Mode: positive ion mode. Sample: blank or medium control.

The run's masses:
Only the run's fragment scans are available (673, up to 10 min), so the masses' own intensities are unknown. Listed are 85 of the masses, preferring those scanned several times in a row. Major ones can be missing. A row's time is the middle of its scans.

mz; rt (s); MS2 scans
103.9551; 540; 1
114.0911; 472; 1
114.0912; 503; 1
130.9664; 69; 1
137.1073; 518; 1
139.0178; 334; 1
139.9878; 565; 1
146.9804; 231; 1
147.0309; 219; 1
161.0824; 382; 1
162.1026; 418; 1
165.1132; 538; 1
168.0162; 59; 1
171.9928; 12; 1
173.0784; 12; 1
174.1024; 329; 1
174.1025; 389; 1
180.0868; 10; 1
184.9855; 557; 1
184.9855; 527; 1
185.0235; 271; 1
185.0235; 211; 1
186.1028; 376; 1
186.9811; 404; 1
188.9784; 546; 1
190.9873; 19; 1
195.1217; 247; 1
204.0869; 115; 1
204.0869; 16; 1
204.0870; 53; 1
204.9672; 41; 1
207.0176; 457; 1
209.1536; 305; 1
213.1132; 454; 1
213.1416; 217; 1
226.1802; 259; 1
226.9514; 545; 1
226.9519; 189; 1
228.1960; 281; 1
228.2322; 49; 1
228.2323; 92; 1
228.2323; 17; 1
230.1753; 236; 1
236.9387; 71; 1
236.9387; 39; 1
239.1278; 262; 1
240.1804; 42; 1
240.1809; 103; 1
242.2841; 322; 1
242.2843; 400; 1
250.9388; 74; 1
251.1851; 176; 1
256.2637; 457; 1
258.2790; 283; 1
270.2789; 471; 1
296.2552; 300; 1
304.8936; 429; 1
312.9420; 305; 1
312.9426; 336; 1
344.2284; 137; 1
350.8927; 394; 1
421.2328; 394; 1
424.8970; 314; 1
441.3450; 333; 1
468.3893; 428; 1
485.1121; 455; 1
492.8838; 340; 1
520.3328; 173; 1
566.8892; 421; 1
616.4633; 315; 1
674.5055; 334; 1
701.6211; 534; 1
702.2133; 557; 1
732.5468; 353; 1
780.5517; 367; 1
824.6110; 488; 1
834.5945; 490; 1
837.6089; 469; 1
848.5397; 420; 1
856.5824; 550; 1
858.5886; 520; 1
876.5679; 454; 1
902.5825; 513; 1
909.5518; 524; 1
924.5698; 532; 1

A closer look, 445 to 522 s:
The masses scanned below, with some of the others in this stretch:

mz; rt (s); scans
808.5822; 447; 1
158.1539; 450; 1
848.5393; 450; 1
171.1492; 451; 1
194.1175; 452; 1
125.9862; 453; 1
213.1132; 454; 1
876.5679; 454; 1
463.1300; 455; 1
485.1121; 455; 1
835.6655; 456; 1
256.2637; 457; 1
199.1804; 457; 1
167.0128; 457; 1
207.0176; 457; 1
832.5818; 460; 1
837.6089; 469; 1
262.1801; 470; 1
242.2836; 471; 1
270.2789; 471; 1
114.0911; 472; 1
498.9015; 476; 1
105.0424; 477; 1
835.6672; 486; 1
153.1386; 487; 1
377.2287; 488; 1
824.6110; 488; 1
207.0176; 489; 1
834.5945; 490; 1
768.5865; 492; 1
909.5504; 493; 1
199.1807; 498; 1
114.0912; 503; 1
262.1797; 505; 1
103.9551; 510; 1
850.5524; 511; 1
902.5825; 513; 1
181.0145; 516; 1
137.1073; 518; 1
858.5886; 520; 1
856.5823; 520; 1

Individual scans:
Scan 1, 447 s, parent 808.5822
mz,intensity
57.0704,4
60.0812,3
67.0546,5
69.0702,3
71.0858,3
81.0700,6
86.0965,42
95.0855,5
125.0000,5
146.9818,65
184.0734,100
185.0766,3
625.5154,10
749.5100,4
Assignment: Best ion formula, uncertain: C44H84NNaO8P+. (p = 0.52).
Annotated peaks:
  57.0704 = C4H9+
  67.0546 = C5H7+
  81.0700 = C6H9+
  86.0965 = C5H12N+
  95.0855 = C7H11+
  146.9818 = C2H5NaO4P+

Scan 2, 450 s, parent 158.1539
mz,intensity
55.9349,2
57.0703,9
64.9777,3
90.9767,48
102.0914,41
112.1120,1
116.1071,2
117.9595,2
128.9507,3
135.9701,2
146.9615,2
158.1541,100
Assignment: Ion C9H20NO+, likely [M+H]+ of C9H19NO; structure open. (p = 0.89).
Annotated peaks:
  57.0703 = C4H9+
  102.0914 = C5H12NO+ (loss of C4H8)
  158.1541 = C9H20NO+ (precursor)

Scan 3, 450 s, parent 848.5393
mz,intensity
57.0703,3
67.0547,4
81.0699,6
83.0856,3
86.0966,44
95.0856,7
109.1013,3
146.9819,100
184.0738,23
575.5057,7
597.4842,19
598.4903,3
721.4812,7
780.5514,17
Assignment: No formula scored well. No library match.

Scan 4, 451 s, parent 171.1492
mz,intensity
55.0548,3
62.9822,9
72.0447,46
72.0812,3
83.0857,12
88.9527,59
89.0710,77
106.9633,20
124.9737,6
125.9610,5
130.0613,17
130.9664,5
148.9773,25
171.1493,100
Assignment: Ion C9H19N2O+, likely [M+H]+ of C9H18N2O; structure open. (p = 0.87).
Annotated peaks:
  72.0447 = C3H6NO+ (loss of C6H13N)
  72.0812 = C4H10N+ (loss of C5H9NO)
  83.0857 = C6H11+ (loss of C3H8N2O)
  89.0710 = C3H9N2O+ (loss of C6H10)
  171.1493 = C9H19N2O+ (precursor)
Possible structures for C9H18N2O [M+H]+ (probability):
  3-Cyclohexyl-1,1-dimethylurea, CN(C)C(=O)NC1CCCCC1 (0.32)
  1-Cyclohexyl-3-ethylurea, CCNC(=O)NC1CCCCC1 (0.04)
  not listed (0.64)

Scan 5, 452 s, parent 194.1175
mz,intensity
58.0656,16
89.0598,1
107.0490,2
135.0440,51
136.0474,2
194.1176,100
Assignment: Tentatively (4-carboxyphenyl)methyl-trimethylazanium, C[N+](C)(C)Cc1ccc(C(=O)O)cc1 (C11H16NO2, [M]+). (p = 0.58).
Annotated peaks:
  58.0656 = C3H8N+
  107.0490 = C7H7O+ (loss of C4H9NO)
  135.0440 = C8H7O2+ (loss of C3H9N)
  194.1176 = C11H16NO2+ (precursor)
Possible structures for C11H16NO2 [M]+ (probability):
  (4-carboxyphenyl)methyl-trimethylazanium, C[N+](C)(C)Cc1ccc(C(=O)O)cc1 (0.58)
  (3-carboxyphenyl)methyl-trimethylazanium, C[N+](C)(C)Cc1cccc(C(=O)O)c1 (0.06)
  not listed (0.36)

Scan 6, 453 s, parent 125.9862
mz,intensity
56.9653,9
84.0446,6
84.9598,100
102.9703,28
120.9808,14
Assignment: Probably not a sample metabolite as such: calcium adduct ion, CaC3H4NO2+. (p = 0.65)

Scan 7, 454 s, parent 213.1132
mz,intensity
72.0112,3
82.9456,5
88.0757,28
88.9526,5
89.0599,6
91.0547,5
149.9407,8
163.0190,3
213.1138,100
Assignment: Best ion formula, uncertain: C12H13N4+. This scan alone may not settle the call.

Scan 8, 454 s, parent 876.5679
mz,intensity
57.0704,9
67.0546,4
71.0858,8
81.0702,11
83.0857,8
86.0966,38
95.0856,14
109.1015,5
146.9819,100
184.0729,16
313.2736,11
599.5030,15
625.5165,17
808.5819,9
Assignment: No formula scored well. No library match.

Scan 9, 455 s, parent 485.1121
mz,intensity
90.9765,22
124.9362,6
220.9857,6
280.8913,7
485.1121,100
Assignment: Composition C23H21F3N2NaO3S+; not identified further. This ion alone may not settle the call. (p = 0.97)

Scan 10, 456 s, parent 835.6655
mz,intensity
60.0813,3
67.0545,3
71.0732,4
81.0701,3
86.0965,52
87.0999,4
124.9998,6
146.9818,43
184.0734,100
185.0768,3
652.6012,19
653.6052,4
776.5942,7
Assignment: Composition C47H93N2NaO6P+; not identified further. (p = 0.92). Likely class: Sphingolipids.
Annotated peaks:
  86.0965 = C5H12N+
  146.9818 = C2H5NaO4P+
  776.5942 = C44H84NNaO6P+ (loss of C3H9N)

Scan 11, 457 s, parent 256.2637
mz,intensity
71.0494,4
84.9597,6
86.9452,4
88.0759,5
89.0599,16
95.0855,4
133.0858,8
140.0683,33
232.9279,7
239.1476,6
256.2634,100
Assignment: Best ion formula, uncertain: C16H34NO+.

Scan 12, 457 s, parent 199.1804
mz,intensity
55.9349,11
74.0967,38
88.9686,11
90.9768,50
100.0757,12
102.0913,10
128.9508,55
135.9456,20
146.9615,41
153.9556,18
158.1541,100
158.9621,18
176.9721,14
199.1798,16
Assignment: Best ion formula, uncertain: C11H23N2O+. Some main peaks are unassigned, so the spectrum may be mixed.

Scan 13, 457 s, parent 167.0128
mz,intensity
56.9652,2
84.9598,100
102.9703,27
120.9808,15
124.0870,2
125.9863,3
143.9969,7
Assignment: Likely inorganic or metal-containing ion. (p = 0.80)

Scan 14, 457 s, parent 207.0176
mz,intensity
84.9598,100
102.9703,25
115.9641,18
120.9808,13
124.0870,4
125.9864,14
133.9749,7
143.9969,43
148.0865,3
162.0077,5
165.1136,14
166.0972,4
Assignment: Likely inorganic or metal-containing ion. (p = 0.80)

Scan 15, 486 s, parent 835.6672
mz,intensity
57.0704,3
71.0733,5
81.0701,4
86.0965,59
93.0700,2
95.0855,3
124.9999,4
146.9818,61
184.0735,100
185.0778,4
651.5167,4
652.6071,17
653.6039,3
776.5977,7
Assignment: Composition C47H93N2NaO6P+; not identified further. (p = 0.92). Likely class: Sphingolipids.
Annotated peaks:
  86.0965 = C5H12N+
  146.9818 = C2H5NaO4P+

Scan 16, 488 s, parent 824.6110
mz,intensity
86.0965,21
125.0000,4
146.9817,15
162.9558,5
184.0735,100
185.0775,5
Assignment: Ion C47H87NO8P+, likely [M+H]+ of C47H86NO8P; structure open. (p = 0.96). Likely class: Glycerophospholipids.
Annotated peaks:
  86.0965 = C5H12N+
  184.0735 = C5H15NO4P+

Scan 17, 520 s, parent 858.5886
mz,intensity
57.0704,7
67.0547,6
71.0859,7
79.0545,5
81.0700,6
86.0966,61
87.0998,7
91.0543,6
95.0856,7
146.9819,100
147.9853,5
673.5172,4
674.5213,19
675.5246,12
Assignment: A weak lead: PC 40:6, C48H84NO8P, [M+Na]+. What was isolated is the M+2 isotope of that ion. (p = 0.69)

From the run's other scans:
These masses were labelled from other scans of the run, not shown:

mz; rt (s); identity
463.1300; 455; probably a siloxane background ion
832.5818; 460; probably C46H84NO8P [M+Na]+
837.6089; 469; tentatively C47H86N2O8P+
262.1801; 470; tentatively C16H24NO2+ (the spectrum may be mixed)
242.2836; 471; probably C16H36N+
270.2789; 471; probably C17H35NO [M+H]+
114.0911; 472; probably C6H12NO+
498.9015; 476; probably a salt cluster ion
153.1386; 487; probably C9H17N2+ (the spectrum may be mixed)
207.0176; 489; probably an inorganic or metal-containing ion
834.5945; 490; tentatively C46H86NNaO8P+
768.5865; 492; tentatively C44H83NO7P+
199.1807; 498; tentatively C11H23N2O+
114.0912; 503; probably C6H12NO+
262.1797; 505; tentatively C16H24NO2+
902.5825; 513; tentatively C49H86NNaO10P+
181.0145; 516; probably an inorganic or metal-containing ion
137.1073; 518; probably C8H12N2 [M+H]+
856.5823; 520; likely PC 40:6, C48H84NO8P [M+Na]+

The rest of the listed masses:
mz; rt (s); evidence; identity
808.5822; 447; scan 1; tentatively C44H84NNaO8P+
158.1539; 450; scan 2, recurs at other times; probably C9H19NO [M+H]+ (perhaps background, or a peak's tail)
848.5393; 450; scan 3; unlabelled
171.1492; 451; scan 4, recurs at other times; probably C9H18N2O [M+H]+ (perhaps background, or a peak's tail)
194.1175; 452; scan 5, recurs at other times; tentatively (4-carboxyphenyl)methyl-trimethylazanium, C11H16NO2 [M]+, usually a lab contaminant (perhaps background, or a peak's tail)
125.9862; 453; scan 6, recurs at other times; probably a calcium adduct ion (perhaps background, or a peak's tail)
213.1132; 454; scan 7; tentatively C12H13N4+
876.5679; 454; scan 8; unlabelled
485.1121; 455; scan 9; probably C23H21F3N2NaO3S+
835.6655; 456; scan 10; C47H93N2NaO6P+
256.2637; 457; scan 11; tentatively C16H34NO+
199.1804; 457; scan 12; tentatively C11H23N2O+ (the spectrum may be mixed)
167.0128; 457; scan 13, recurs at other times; probably an inorganic or metal-containing ion (perhaps background, or a peak's tail)
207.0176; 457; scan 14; probably an inorganic or metal-containing ion
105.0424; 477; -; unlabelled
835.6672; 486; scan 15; C47H93N2NaO6P+
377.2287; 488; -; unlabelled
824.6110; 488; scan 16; probably C47H86NO8P [M+H]+
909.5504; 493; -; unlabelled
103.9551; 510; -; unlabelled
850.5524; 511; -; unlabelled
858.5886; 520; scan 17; perhaps an isotope peak of C48H84NNaO8P+